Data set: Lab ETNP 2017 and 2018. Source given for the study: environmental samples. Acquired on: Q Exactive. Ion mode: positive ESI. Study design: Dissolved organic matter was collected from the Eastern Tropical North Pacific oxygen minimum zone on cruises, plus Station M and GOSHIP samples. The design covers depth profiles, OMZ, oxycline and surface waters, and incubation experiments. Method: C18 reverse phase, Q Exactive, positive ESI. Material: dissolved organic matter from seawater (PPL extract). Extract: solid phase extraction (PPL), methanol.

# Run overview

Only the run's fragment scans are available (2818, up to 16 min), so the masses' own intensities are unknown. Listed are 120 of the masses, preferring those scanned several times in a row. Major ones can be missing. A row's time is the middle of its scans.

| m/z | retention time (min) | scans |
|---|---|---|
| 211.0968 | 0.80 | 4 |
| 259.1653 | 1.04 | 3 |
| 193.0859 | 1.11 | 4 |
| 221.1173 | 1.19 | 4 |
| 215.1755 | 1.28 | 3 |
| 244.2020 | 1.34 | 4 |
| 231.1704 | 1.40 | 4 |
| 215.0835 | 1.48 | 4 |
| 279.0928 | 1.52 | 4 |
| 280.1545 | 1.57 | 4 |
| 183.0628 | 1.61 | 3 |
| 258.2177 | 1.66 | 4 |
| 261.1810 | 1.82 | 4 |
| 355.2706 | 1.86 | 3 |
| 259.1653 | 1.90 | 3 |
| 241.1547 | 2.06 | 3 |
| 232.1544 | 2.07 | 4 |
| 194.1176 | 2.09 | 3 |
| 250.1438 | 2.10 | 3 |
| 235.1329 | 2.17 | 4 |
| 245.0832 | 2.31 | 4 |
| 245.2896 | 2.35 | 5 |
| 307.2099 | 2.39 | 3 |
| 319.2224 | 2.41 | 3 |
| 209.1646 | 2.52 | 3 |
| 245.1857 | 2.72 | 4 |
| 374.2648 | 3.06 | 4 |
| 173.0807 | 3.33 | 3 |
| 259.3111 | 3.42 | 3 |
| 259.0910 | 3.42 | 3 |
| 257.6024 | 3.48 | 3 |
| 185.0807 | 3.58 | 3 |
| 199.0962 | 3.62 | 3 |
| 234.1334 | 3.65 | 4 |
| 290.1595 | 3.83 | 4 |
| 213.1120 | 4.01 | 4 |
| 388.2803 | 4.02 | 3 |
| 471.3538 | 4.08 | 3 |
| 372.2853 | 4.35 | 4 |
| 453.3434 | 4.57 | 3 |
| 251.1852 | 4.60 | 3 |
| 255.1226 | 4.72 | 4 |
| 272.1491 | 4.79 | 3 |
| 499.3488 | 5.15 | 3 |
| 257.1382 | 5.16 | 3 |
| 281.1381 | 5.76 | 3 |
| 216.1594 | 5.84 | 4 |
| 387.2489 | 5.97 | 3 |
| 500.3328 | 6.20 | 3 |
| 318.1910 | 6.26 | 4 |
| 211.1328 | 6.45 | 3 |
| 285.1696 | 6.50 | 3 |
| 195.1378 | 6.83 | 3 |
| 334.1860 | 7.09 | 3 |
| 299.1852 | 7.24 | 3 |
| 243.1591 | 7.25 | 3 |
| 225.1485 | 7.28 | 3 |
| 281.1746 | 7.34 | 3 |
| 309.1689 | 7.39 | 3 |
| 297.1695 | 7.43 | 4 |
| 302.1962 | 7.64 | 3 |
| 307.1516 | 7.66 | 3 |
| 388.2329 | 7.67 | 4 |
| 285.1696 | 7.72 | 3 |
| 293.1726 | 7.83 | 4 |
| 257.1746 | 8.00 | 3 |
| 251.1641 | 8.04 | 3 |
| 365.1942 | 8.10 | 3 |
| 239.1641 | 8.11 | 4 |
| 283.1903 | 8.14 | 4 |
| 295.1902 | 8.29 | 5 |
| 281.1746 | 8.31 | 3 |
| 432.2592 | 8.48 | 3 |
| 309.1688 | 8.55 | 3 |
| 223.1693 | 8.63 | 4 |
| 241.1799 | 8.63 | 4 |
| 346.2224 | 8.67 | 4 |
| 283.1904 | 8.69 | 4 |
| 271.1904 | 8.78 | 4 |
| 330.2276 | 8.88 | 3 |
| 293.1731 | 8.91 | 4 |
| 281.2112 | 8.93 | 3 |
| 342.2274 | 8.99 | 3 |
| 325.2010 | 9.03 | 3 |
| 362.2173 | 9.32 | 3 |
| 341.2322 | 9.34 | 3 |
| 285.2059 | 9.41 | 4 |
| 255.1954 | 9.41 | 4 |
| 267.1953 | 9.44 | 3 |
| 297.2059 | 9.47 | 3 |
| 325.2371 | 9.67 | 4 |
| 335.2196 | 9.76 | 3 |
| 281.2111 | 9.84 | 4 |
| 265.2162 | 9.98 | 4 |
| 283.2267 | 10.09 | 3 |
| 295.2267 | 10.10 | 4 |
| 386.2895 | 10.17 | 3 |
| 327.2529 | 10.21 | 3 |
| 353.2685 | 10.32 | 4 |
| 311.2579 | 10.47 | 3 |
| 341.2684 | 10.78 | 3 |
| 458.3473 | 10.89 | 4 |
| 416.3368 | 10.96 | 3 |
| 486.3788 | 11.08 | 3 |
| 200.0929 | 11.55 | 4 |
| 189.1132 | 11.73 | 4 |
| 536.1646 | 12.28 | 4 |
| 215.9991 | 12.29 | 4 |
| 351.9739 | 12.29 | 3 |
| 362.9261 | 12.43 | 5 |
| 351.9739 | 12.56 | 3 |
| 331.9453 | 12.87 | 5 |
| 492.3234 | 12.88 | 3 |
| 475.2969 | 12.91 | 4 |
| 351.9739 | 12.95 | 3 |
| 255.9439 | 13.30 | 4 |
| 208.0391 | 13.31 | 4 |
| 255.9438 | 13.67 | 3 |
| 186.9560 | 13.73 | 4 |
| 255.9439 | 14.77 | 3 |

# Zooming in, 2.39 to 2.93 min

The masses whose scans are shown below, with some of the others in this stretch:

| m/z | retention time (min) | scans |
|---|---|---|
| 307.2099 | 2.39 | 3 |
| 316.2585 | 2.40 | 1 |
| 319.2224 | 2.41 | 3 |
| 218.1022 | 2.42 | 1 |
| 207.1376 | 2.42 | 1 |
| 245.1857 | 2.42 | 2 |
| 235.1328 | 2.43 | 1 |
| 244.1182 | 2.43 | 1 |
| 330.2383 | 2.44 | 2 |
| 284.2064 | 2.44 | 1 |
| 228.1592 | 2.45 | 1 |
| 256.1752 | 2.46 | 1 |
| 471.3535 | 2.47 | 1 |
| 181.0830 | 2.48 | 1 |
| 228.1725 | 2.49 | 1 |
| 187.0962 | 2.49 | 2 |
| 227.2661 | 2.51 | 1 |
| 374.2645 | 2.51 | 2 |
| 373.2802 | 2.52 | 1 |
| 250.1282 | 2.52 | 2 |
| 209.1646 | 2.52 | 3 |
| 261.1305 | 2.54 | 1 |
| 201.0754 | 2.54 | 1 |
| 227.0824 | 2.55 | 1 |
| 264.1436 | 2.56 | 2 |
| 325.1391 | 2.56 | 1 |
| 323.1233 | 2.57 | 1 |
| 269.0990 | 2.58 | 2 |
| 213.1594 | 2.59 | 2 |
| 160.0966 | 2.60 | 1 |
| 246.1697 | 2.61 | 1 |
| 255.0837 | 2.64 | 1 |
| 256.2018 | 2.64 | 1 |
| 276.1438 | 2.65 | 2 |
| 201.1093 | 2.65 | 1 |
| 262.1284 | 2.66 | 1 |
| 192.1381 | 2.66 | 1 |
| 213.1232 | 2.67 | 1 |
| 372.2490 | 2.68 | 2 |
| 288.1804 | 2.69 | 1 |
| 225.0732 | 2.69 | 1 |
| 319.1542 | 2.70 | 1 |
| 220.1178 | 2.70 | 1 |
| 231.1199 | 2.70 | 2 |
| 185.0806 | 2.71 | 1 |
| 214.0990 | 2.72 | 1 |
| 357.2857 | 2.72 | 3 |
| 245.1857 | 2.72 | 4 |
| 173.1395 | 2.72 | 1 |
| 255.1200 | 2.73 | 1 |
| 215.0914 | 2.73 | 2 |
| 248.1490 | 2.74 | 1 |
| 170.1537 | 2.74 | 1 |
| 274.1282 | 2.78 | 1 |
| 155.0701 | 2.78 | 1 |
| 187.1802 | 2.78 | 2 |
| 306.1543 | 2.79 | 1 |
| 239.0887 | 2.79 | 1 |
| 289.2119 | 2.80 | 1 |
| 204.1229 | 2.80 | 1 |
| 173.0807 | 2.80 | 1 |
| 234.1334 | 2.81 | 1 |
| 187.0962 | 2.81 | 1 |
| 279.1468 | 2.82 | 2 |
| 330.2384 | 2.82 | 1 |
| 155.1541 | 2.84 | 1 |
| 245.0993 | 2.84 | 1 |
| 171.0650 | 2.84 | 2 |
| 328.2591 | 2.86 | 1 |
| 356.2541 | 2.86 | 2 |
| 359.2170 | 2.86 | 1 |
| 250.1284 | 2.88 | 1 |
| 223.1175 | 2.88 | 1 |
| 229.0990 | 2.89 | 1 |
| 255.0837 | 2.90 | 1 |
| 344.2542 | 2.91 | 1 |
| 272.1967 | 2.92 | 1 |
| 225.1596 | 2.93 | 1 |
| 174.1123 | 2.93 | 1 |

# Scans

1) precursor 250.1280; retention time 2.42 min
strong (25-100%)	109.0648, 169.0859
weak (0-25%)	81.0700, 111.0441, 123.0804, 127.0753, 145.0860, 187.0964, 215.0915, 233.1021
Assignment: The ion is C10H20NO6+.
Peak assignments:
  81.0700 C6H9+
  109.0648 C7H9O+
  111.0441 C6H7O2+
  127.0753 C7H11O2+
  145.0860 C7H13O3+
  169.0859 C9H13O3+
  187.0964 C9H15O4+
  215.0915 C10H15O5+
  233.1021 C10H17O6+

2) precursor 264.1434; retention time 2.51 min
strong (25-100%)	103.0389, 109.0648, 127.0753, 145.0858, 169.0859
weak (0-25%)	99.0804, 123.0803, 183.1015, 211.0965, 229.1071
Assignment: Ion C11H22NO6+, likely [M+NH4]+ of C11H18O6; structure open.
Peak assignments:
  99.0804 C6H11O+
  103.0389 C4H7O3+
  109.0648 C7H9O+
  127.0753 C7H11O2+
  145.0858 C7H13O3+
  169.0859 C9H13O3+
  183.1015 C10H15O3+
  211.0965 C11H15O4+
  229.1071 C11H17O5+

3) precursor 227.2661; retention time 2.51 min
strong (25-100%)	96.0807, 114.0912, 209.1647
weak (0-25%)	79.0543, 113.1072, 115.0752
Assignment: Unassigned.

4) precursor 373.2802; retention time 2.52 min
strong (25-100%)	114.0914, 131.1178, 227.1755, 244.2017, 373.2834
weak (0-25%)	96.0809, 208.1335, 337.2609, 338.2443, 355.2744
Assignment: Mass differences fit H2O + NH3 to 338.2443. Fragments with one fitting formula: 131.1178 C6H15N2O+, 114.0914 C6H12NO+, 96.0809 C6H10N+. Tentative formulas, best first: C18H37N4O4+, score 0.21.

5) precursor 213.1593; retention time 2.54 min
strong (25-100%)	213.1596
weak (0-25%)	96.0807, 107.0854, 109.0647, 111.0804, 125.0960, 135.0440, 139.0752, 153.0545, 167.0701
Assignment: Tentative composition C11H21N2O2+. This scan alone may not settle the call.
Peak assignments:
  96.0807 C6H10N+
  107.0854 C8H11+
  109.0647 C7H9O+
  111.0804 C7H11O+
  125.0960 C8H13O+
  139.0752 C8H11O2+
  213.1596 C11H21N2O2+ precursor

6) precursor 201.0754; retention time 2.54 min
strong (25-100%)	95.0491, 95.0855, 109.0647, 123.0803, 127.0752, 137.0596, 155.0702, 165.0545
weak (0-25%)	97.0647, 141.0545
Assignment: The ion is C9H13O5+.
Peak assignments:
  95.0491 C6H7O+
  95.0855 C7H11+
  97.0647 C6H9O+
  109.0647 C7H9O+
  127.0752 C7H11O2+
  137.0596 C8H9O2+
  141.0545 C7H9O3+
  155.0702 C8H11O3+
  165.0545 C9H9O3+

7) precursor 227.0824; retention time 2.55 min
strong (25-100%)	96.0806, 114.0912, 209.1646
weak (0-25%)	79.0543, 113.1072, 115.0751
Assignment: Fragments with one fitting formula: 79.0543 C6H7+.

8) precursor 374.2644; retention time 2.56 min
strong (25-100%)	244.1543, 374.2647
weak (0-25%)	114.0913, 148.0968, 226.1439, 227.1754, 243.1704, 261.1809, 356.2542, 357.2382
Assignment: Ion C18H36N3O5+, likely [M+H]+ of C18H35N3O5; structure open.
Peak assignments:
  114.0913 C6H12NO+
  148.0968 C6H14NO3+
  226.1439 C12H20NO3+
  227.1754 C12H23N2O2+
  243.1704 C12H23N2O3+
  244.1543 C12H22NO4+
  261.1809 C12H25N2O4+
  356.2542 C18H34N3O4+
  357.2382 C18H33N2O5+
  374.2647 C18H36N3O5+ precursor
Chance of each structure for C18H35N3O5 [M+H]+:
  6-amino-7-(6-aminohexanoylamino)dodecanedioic acid, NCCCCCC(=O)NC(CCCCC(=O)O)C(N)CCCCC(=O)O 0.12
  NCCCCCC(=O)NCCCCCC(=O)NCCCC(O)CC(=O)O (in silico) 0.06
  none of these 0.82

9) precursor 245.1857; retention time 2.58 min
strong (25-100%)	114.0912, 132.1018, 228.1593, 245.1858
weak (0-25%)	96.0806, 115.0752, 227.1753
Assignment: [M+H]+ of C12H24N2O3, probably N-(6-aminohexanoyl)-6-aminohexanoic acid, NCCCCCC(=O)NCCCCCC(=O)O.
Peak assignments:
  96.0806 C6H10N+
  114.0912 C6H12NO+ (piece *C(=O)CCCCCN)
  115.0752 C6H11O2+ (piece *CCCCCC(=O)O)
  132.1018 C6H14NO2+ (piece *NCCCCCC(=O)O)
  227.1753 C12H23N2O2+
  228.1593 C12H22NO3+
  245.1858 C12H25N2O3+ precursor
Chance of each structure for C12H24N2O3 [M+H]+:
  N-(6-aminohexanoyl)-6-aminohexanoic acid, NCCCCCC(=O)NCCCCCC(=O)O 0.74
  none of these 0.26

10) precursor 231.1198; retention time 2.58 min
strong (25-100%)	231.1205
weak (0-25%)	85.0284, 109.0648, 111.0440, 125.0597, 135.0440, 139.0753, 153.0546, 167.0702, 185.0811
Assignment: Tentative composition C9H20NaO5+.

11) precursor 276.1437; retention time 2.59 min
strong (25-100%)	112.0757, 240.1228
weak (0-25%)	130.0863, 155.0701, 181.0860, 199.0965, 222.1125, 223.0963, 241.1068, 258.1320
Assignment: Ion C12H22NO6+, likely [M+H]+ of C12H21NO6; structure open.
Peak assignments:
  112.0757 C6H10NO+
  130.0863 C6H12NO2+
  155.0701 C8H11O3+
  181.0860 C10H13O3+
  199.0965 C10H15O4+
  222.1125 C12H16NO3+
  223.0963 C12H15O4+
  240.1228 C12H18NO4+
  241.1068 C12H17O5+

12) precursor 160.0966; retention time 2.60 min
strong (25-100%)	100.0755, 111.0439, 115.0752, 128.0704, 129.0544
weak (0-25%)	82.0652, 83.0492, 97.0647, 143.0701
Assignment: Ion C7H14NO3+, likely [M+H]+ of C7H13NO3; structure open.
Peak assignments:
  82.0652 C5H8N+
  83.0492 C5H7O+
  97.0647 C6H9O+
  100.0755 C5H10NO+
  111.0439 C6H7O2+
  115.0752 C6H11O2+
  128.0704 C6H10NO2+
  129.0544 C6H9O3+
  143.0701 C7H11O3+

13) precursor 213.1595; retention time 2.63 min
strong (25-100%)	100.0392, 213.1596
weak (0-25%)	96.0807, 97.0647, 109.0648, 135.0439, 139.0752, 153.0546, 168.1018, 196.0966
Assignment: Tentative composition C11H21N2O2+.
Peak assignments:
  96.0807 C6H10N+
  97.0647 C6H9O+
  100.0392 C4H6NO2+
  109.0648 C7H9O+
  139.0752 C8H11O2+
  168.1018 C9H14NO2+
  213.1596 C11H21N2O2+ precursor

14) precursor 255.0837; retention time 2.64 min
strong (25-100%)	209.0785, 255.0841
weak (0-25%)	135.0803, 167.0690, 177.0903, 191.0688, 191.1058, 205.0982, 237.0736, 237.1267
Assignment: Ion C10H16NaO6+, likely [M+Na]+ of C10H16O6; structure open.
Peak assignments:
  135.0803 C9H11O+
  209.0785 C9H14NaO4+
  237.0736 C10H14NaO5+
  255.0841 C10H16NaO6+ precursor

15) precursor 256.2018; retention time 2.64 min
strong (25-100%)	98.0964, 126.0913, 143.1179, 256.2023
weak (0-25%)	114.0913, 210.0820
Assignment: Ion C13H26N3O2+, likely [M+H]+ of C13H25N3O2; structure open.
Peak assignments:
  98.0964 C6H12N+
  114.0913 C6H12NO+
  126.0913 C7H12NO+
  143.1179 C7H15N2O+
  256.2023 C13H26N3O2+ precursor

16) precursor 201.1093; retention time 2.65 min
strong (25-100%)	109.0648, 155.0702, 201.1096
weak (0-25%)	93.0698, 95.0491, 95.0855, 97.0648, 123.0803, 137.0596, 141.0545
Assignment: Tentative composition C8H18NaO4+. This ion alone may not settle the call.
Peak assignments:
  93.0698 C7H9+
  95.0491 C6H7O+
  95.0855 C7H11+
  97.0648 C6H9O+
  109.0648 C7H9O+
  201.1096 C8H18NaO4+ precursor

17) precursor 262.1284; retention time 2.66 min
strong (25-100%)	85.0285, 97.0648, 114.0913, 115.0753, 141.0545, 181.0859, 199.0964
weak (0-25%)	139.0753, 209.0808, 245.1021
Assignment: The ion is C11H20NO6+.
Peak assignments:
  85.0285 C4H5O2+
  97.0648 C6H9O+
  115.0753 C6H11O2+
  139.0753 C8H11O2+
  141.0545 C7H9O3+
  181.0859 C10H13O3+
  199.0964 C10H15O4+
  209.0808 C11H13O4+
  245.1021 C11H17O6+

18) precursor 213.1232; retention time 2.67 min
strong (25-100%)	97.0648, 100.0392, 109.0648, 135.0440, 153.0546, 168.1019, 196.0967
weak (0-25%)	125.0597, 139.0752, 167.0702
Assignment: Ion C10H17N2O3+, likely [M+H]+ of C10H16N2O3; structure open.
Peak assignments:
  97.0648 C6H9O+
  100.0392 C4H6NO2+
  109.0648 C7H9O+
  125.0597 C7H9O2+
  135.0440 C8H7O2+
  139.0752 C8H11O2+
  153.0546 C8H9O3+
  167.0702 C9H11O3+
  168.1019 C9H14NO2+
  196.0967 C10H14NO3+
Chance of each structure for C10H16N2O3 [M+H]+:
  6-(2,5-dioxopyrrolidin-1-yl)hexanamide, NC(=O)CCCCCN1C(=O)CCC1=O 0.19
  none of these 0.81

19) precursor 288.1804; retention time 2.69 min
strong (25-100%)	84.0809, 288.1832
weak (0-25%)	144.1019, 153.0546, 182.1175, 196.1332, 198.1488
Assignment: Tentative formulas, best first: C14H26NO5+, score 0.71. If right, neutral C14H25NO5, [M+H]+. If C14H26NO5+: fragment formulas: 198.1488 C11H20NO2+, 196.1332 C11H18NO2+, 182.1175 C10H16NO2+, 153.0546 C8H9O3+, 144.1019 C7H14NO2+, 84.0809 C5H10N+.

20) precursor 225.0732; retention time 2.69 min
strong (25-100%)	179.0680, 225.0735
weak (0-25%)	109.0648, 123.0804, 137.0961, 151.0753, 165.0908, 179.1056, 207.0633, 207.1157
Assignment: Ion C9H14NaO5+, likely [M+Na]+ of C9H14O5; structure open.
Peak assignments:
  109.0648 C7H9O+
  151.0753 C9H11O2+
  179.0680 C8H12NaO3+
  207.0633 C9H12NaO4+
  225.0735 C9H14NaO5+ precursor

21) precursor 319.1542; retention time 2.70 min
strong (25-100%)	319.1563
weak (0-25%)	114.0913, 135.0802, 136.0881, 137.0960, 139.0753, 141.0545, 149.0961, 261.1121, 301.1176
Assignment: Fragments with one fitting formula: 149.0961 C10H13O+, 141.0545 C7H9O3+, 139.0753 C8H11O2+, 135.0802 C9H11O+, 114.0913 C6H12NO+.

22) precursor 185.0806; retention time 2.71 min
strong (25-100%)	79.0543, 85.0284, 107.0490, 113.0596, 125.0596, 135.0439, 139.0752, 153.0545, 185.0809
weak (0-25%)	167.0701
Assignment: The ion is C9H13O4+.
Peak assignments:
  79.0543 C6H7+
  85.0284 C4H5O2+
  107.0490 C7H7O+
  113.0596 C6H9O2+
  125.0596 C7H9O2+
  135.0439 C8H7O2+
  139.0752 C8H11O2+
  153.0545 C8H9O3+
  167.0701 C9H11O3+
  185.0809 C9H13O4+ precursor

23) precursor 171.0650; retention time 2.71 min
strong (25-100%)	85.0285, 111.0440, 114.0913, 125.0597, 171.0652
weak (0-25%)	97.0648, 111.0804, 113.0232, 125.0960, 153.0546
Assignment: Ion C8H11O4+, likely [M+H]+ of C8H10O4; structure open.
Peak assignments:
  85.0285 C4H5O2+
  97.0648 C6H9O+
  111.0440 C6H7O2+
  113.0232 C5H5O3+
  125.0597 C7H9O2+
  153.0546 C8H9O3+
  171.0652 C8H11O4+ precursor

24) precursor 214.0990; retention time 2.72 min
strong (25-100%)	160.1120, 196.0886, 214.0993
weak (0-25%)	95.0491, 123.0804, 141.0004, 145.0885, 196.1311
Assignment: Tentative composition C11H17ClNO+.
Peak assignments:
  95.0491 C6H7O+
  160.1120 C11H14N+
  196.0886 C11H15ClN+
  214.0993 C11H17ClNO+ precursor
Chance of each structure for C11H16ClNO [M+H]+:
  Clorprenaline, CC(C)NCC(O)c1ccccc1Cl 0.24
  none of these 0.76

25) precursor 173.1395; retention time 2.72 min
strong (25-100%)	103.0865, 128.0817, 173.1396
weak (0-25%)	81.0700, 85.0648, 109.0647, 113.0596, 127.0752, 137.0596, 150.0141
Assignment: The ion is C7H17N4O+.
Peak assignments:
  85.0648 C5H9O+
  103.0865 C4H11N2O+
  128.0817 C5H10N3O+
  173.1396 C7H17N4O+ precursor

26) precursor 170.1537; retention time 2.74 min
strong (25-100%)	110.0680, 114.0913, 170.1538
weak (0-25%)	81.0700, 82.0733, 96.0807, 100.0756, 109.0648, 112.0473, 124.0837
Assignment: Tentative composition C10H20NO+.

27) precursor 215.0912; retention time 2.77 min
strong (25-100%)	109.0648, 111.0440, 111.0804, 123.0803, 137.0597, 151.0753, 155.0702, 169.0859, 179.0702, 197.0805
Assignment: Ion C10H15O5+, likely [M+H]+ of C10H14O5; structure open.
Peak assignments:
  109.0648 C7H9O+
  111.0440 C6H7O2+
  111.0804 C7H11O+
  137.0597 C8H9O2+
  151.0753 C9H11O2+
  155.0702 C8H11O3+
  169.0859 C9H13O3+
  179.0702 C10H11O3+
  197.0805 C10H13O4+

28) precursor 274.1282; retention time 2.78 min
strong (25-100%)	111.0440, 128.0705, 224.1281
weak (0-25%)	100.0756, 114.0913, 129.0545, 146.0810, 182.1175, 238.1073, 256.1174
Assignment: Ion C12H20NO6+, likely [M+H]+ of C12H19NO6; structure open.
Peak assignments:
  100.0756 C5H10NO+
  111.0440 C6H7O2+
  114.0913 C6H12NO+
  128.0705 C6H10NO2+
  129.0545 C6H9O3+
  146.0810 C6H12NO3+
  182.1175 C10H16NO2+
  238.1073 C12H16NO4+
  256.1174 C12H18NO5+

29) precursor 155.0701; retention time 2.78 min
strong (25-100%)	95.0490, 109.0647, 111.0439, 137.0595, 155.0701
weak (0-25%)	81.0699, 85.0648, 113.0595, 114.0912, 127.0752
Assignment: The ion is C8H11O3+.
Peak assignments:
  81.0699 C6H9+
  85.0648 C5H9O+
  95.0490 C6H7O+
  109.0647 C7H9O+
  111.0439 C6H7O2+
  113.0595 C6H9O2+
  127.0752 C7H11O2+
  137.0595 C8H9O2+
  155.0701 C8H11O3+ precursor

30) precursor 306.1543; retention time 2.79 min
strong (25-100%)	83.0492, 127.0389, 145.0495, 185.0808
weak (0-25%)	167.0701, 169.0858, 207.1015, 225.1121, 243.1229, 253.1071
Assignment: Ion C13H24NO7+, likely [M+NH4]+ of C13H20O7; structure open.
Peak assignments:
  83.0492 C5H7O+
  127.0389 C6H7O3+
  145.0495 C6H9O4+
  167.0701 C9H11O3+
  169.0858 C9H13O3+
  185.0808 C9H13O4+
  207.1015 C12H15O3+
  225.1121 C12H17O4+
  243.1229 C12H19O5+
  253.1071 C13H17O5+

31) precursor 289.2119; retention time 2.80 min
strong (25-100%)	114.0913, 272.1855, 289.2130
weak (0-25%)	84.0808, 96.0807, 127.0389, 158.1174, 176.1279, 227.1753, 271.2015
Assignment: Ion C14H29N2O4+, likely [M+H]+ of C14H28N2O4; structure open.
Peak assignments:
  84.0808 C5H10N+
  96.0807 C6H10N+
  114.0913 C6H12NO+
  127.0389 C6H7O3+
  158.1174 C8H16NO2+
  176.1279 C8H18NO3+
  227.1753 C12H23N2O2+
  271.2015 C14H27N2O3+
  272.1855 C14H26NO4+
  289.2130 C14H29N2O4+ precursor
Chance of each structure for C14H28N2O4 [M+H]+:
  NCCCCCC(=O)NCCCCCC(=O)OCCO (in silico) 0.13
  none of these 0.87

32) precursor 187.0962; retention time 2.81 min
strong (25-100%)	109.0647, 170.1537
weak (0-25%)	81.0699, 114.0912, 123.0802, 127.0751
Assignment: Tentative composition C9H15O4+. Much of the strong signal is not assigned to this ion.

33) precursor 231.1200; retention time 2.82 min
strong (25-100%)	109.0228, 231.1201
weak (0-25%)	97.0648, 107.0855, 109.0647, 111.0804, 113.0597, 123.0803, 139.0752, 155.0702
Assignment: The ion is C9H20NaO5+. This ion alone may not settle the call.
Peak assignments:
  97.0648 C6H9O+
  107.0855 C8H11+
  109.0647 C7H9O+
  111.0804 C7H11O+
  113.0597 C6H9O2+
  139.0752 C8H11O2+
  231.1201 C9H20NaO5+ precursor

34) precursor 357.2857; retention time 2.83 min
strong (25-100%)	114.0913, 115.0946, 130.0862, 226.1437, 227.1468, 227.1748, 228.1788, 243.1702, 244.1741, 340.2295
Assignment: Ion C18H37N4O3+, likely [M+H]+ of C18H36N4O3; structure open. This scan alone may not settle the call.
Peak assignments:
  114.0913 C6H12NO+
  130.0862 C6H12NO2+
  226.1437 C12H20NO3+
  227.1748 C12H23N2O2+
  243.1702 C12H23N2O3+
Chance of each structure for C18H36N4O3 [M+H]+:
  NCCCCCC(=O)NCCCCCC(=O)NCCCCCC(N)=O (in silico) 0.13
  none of these 0.87

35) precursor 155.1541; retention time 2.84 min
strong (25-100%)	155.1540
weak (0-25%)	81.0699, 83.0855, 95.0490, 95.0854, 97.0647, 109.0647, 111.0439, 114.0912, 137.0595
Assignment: Fragments with one fitting formula: 95.0854 C7H11+, 83.0855 C6H11+, 81.0699 C6H9+.

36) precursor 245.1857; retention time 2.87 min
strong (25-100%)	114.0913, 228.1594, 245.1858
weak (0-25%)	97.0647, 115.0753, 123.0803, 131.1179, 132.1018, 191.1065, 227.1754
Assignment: [M+H]+ of C12H24N2O3, probably N-(6-aminohexanoyl)-6-aminohexanoic acid, NCCCCCC(=O)NCCCCCC(=O)O. Class: Fatty Acyls.
Peak assignments:
  97.0647 C6H9O+
  114.0913 C6H12NO+ (piece *C(=O)CCCCCN)
  115.0753 C6H11O2+ (piece *CCCCCC(=O)O)
  131.1179 C6H15N2O+ (piece *NC(=O)CCCCCN)
  132.1018 C6H14NO2+ (piece *NCCCCCC(=O)O)
  227.1754 C12H23N2O2+
  228.1594 C12H22NO3+
  245.1858 C12H25N2O3+ precursor
Chance of each structure for C12H24N2O3 [M+H]+:
  N-(6-aminohexanoyl)-6-aminohexanoic acid, NCCCCCC(=O)NCCCCCC(=O)O 0.71
  none of these 0.29

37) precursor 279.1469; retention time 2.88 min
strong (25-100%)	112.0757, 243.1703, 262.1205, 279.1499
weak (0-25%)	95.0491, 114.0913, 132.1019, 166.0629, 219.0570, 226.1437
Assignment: Mass differences fit NH3 to 262.1205, HCl to 243.1703. Fragments with one fitting formula: 132.1019 C6H14NO2+, 114.0913 C6H12NO+, 112.0757 C6H10NO+, 95.0491 C6H7O+. Tentative formulas, best first: C12H24ClN2O3+, score 0.11.

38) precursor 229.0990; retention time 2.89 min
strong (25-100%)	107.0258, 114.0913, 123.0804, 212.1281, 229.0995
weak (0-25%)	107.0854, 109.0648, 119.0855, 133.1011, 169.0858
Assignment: Fragments with one fitting formula: 133.1011 C10H13+, 119.0855 C9H11+, 114.0913 C6H12NO+, 109.0648 C7H9O+, 107.0854 C8H11+.

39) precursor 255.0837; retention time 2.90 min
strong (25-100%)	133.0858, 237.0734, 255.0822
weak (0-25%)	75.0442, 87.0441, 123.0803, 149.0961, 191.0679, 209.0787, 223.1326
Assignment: Mass differences fit H2O to 237.0734, CH2O2 + H2O to 191.0679. Tentative formulas, best first: C10H16NaO6+, score 0.77; C10H14F3O4+, score 0.22. If right, neutral C10H16O6, [M+Na]+. If C10H16NaO6+: fragment formulas: 237.0734 C10H14NaO5+, 209.0787 C9H14NaO4+, 191.0679 C9H12NaO3+, 133.0858 C6H13O3+, 87.0441 C4H7O2+, 75.0442 C3H7O2+.

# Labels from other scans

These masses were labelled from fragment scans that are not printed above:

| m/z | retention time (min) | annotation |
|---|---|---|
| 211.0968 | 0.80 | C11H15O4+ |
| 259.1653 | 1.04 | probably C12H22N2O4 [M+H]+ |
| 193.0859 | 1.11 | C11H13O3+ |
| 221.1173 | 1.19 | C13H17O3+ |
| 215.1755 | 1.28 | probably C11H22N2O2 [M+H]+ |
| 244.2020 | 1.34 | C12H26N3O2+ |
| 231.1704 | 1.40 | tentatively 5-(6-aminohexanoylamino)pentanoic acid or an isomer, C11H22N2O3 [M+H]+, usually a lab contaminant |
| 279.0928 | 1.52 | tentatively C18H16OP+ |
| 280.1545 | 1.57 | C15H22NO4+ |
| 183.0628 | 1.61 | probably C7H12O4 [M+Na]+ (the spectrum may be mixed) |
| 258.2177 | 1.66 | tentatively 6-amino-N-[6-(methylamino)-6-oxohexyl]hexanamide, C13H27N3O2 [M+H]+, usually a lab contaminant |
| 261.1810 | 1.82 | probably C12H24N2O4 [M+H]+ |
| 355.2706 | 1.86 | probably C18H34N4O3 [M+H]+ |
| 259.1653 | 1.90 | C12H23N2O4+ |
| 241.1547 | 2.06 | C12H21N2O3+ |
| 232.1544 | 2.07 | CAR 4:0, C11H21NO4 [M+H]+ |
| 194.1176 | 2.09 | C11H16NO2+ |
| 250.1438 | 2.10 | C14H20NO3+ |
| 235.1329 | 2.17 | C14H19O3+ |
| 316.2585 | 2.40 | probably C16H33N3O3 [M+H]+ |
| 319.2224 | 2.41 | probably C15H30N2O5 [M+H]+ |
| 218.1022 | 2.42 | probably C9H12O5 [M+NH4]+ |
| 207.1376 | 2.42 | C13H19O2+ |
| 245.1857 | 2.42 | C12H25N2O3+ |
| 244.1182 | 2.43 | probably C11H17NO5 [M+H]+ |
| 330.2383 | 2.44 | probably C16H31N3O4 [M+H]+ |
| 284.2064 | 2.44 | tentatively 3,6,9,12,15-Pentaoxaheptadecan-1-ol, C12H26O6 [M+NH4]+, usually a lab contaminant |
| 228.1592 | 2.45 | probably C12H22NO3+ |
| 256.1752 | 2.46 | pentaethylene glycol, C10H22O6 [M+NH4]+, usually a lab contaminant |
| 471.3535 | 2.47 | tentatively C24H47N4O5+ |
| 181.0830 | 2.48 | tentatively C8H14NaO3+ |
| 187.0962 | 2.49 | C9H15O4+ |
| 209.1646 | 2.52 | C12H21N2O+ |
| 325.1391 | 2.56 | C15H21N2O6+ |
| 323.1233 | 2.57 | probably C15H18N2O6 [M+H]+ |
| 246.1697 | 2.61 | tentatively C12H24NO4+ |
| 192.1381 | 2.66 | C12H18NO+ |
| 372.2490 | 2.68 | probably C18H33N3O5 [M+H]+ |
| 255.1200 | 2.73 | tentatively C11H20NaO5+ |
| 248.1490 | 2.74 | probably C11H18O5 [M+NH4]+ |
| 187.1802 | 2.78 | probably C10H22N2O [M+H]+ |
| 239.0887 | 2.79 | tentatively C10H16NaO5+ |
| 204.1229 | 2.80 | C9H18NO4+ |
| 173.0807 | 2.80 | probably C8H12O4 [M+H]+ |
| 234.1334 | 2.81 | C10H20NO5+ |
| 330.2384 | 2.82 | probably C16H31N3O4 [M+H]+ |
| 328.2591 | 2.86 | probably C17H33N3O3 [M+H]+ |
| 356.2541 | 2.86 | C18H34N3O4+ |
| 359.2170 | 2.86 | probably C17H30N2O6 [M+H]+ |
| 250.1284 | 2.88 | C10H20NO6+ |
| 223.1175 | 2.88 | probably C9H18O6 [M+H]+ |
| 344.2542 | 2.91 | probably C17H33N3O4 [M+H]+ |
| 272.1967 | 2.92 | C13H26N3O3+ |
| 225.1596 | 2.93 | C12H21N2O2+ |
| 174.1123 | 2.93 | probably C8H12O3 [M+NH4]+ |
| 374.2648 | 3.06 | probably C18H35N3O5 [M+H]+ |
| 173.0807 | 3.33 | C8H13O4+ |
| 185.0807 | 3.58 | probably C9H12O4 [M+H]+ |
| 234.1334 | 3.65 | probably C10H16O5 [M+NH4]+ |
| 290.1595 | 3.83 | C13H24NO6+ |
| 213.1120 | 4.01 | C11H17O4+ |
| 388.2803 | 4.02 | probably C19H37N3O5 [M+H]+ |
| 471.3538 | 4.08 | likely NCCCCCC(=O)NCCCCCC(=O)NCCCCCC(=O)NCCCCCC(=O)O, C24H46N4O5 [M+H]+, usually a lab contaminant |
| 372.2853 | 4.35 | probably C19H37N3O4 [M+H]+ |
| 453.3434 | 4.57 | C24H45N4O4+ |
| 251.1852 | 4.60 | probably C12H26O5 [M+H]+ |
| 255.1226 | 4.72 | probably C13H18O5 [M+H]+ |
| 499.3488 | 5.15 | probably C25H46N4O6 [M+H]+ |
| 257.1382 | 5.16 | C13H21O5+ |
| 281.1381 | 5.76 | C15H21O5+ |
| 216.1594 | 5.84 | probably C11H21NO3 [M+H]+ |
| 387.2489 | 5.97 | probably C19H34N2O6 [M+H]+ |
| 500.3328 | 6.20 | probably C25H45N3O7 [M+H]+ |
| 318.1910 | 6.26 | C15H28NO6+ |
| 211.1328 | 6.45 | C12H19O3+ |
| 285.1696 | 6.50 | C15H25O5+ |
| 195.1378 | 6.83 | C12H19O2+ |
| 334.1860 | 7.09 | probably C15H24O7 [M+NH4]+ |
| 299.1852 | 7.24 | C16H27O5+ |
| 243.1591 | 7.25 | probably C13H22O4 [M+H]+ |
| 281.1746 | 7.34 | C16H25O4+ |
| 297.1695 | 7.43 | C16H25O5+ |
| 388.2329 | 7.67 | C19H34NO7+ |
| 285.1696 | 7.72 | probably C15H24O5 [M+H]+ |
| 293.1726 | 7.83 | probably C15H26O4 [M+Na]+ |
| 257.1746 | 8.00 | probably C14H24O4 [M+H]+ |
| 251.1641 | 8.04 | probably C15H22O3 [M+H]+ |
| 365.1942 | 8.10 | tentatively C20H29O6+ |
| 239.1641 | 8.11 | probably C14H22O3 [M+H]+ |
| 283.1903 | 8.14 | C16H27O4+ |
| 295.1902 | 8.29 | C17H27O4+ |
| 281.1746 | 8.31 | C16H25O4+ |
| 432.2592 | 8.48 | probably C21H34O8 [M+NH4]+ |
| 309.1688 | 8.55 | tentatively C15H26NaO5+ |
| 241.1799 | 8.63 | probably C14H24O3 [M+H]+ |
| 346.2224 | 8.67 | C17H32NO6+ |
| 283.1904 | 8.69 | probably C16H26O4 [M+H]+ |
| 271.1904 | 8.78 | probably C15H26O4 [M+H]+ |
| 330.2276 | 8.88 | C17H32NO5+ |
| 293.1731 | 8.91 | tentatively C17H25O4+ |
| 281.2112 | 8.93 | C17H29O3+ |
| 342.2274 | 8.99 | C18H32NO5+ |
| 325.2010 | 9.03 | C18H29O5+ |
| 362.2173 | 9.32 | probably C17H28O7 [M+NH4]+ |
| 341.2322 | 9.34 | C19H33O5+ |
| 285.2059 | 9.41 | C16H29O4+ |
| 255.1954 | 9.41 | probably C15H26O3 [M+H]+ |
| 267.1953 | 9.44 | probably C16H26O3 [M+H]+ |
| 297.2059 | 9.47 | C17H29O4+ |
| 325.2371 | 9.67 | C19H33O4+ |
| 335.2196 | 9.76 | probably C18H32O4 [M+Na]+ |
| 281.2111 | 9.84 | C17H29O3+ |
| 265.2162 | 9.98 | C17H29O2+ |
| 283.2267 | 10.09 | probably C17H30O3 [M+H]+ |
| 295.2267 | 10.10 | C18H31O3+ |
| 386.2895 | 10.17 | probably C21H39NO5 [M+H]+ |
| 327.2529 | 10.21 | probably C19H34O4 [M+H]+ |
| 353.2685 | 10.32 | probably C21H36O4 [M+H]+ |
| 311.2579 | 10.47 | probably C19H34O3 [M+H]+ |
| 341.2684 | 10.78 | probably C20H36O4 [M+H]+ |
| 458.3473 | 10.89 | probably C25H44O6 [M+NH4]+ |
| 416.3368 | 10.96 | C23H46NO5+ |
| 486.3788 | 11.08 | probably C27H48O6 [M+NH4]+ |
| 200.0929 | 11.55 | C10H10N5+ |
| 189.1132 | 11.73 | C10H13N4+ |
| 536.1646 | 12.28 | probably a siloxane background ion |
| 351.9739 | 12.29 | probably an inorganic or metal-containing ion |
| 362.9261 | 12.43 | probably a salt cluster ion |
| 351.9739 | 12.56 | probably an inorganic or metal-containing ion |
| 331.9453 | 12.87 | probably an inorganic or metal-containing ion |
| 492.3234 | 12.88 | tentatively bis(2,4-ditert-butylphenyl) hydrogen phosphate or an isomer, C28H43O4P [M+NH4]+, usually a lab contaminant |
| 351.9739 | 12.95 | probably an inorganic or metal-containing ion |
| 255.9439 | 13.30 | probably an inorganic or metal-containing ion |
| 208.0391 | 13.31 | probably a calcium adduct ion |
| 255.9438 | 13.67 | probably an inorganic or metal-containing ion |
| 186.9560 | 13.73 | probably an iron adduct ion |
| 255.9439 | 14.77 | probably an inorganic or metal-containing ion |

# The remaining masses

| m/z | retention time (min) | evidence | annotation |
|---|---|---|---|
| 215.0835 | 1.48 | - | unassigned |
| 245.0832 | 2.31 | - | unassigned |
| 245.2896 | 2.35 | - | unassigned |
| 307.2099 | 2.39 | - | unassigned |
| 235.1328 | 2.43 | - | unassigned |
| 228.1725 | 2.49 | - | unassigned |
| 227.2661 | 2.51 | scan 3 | unassigned |
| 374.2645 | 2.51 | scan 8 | probably C18H35N3O5 [M+H]+ |
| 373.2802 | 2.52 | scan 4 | unassigned |
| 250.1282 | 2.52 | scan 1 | C10H20NO6+ |
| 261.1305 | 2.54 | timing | probably [M+Na]+ of the molecule that gives 256.1752 (pentaethylene glycol), usually a lab contaminant |
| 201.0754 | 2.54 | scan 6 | C9H13O5+ |
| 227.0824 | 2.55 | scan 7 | unassigned |
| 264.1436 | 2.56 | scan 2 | probably C11H18O6 [M+NH4]+ |
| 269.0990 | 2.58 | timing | probably [M+Na]+ of the molecule that gives 264.1436 (C11H18O6) |
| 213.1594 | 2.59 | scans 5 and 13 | tentatively C11H21N2O2+ |
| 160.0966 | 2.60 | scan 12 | probably C7H13NO3 [M+H]+ |
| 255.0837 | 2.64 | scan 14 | probably C10H16O6 [M+Na]+ |
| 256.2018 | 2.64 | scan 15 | probably C13H25N3O2 [M+H]+ |
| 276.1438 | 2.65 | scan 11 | probably C12H21NO6 [M+H]+ |
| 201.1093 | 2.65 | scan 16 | tentatively C8H18NaO4+ |
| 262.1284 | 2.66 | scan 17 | C11H20NO6+ |
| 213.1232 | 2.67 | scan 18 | probably C10H16N2O3 [M+H]+ |
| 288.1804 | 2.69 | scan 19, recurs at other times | unassigned (perhaps background, or a peak's tail) |
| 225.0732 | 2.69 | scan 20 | probably C9H14O5 [M+Na]+ |
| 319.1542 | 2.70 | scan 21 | unassigned |
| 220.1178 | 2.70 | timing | probably [M+NH4]+ of the molecule that gives 225.0732 (C9H14O5) |
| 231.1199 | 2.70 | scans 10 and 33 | tentatively C9H20NaO5+ |
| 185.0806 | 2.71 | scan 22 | C9H13O4+ |
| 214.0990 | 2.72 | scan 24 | tentatively C11H17ClNO+ |
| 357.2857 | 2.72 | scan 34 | probably C18H36N4O3 [M+H]+ |
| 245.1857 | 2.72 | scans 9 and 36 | likely N-(6-aminohexanoyl)-6-aminohexanoic acid, C12H24N2O3 [M+H]+, usually a lab contaminant |
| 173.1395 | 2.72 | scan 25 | C7H17N4O+ |
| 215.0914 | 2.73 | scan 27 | probably C10H14O5 [M+H]+ |
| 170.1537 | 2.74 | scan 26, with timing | probably [M+H-NH3]+ of the molecule that gives 187.1802 (C10H22N2O) |
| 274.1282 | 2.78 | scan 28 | probably C12H19NO6 [M+H]+ |
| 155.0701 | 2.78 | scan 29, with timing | probably [M+H-H2O]+ of the molecule that gives 173.0807 (C8H12O4) |
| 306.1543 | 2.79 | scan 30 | probably C13H20O7 [M+NH4]+ |
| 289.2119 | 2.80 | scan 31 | probably C14H28N2O4 [M+H]+ |
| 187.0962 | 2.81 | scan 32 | tentatively C9H15O4+ (the spectrum may be mixed) |
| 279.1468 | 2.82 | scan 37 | unassigned |
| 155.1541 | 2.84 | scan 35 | unassigned |
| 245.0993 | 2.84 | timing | probably [M+Na]+ of the molecule that gives 223.1175 (C9H18O6) |
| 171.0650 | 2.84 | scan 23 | probably C8H10O4 [M+H]+ |
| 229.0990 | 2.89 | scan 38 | unassigned |
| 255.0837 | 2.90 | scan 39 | unassigned |
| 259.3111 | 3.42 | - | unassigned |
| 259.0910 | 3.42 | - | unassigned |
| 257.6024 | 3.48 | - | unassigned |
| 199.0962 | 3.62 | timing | probably [M+H-H2O]+ of the molecule that gives 234.1334 (C10H16O5) |
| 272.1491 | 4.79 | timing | probably [M+NH4]+ of the molecule that gives 255.1226 (C13H18O5) |
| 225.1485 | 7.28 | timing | probably [M+H-H2O]+ of the molecule that gives 243.1591 (C13H22O4) |
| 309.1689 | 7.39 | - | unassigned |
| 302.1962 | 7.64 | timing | probably [M+NH4]+ of the molecule that gives 285.1696 (C15H24O5) |
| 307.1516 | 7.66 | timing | probably [M+Na]+ of the molecule that gives 285.1696 (C15H24O5) |
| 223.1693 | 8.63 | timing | probably [M+H-H2O]+ of the molecule that gives 241.1799 (C14H24O3) |
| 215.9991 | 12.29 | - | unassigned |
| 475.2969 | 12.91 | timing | probably [M+H]+ of the molecule that gives 492.3234 (C28H43O4P), usually a lab contaminant |

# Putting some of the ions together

- At 2.46 min, 2 masses probably come from one molecule, pentaethylene glycol (C10H22O6), usually a lab contaminant: 256.1752 [M+NH4]+ and 261.1305 [M+Na]+.
- At 2.56 min, 2 masses probably come from one molecule, C11H18O6: 264.1436 [M+NH4]+ and 269.0990 [M+Na]+.
- At 2.69 min, 2 masses probably come from one molecule, C9H14O5: 225.0732 [M+Na]+ and 220.1178 [M+NH4]+.
- At 2.78 min, 2 masses probably come from one molecule, C10H22N2O: 187.1802 [M+H]+ and 170.1537 [M+H-NH3]+.
- At 2.80 min, 2 masses probably come from one molecule, C8H12O4: 173.0807 [M+H]+ and 155.0701 [M+H-H2O]+.
- At 2.88 min, 2 masses probably come from one molecule, C9H18O6: 223.1175 [M+H]+ and 245.0993 [M+Na]+.
- At 3.65 min, 2 masses probably come from one molecule, C10H16O5: 234.1334 [M+NH4]+ and 199.0962 [M+H-H2O]+.
- At 4.72 min, 2 masses probably come from one molecule, C13H18O5: 255.1226 [M+H]+ and 272.1491 [M+NH4]+.
- At 7.25 min, 2 masses probably come from one molecule, C13H22O4: 243.1591 [M+H]+ and 225.1485 [M+H-H2O]+.
- At 7.72 min, 3 masses probably come from one molecule, C15H24O5: 285.1696 [M+H]+, 307.1516 [M+Na]+ and 302.1962 [M+NH4]+.
- At 8.63 min, 2 masses probably come from one molecule, C14H24O3: 241.1799 [M+H]+ and 223.1693 [M+H-H2O]+.
- At 12.88 min, 2 masses probably come from one molecule, tentatively bis(2,4-ditert-butylphenyl) hydrogen phosphate or an isomer (C28H43O4P), usually a lab contaminant: 492.3234 [M+NH4]+ and 475.2969 [M+H]+.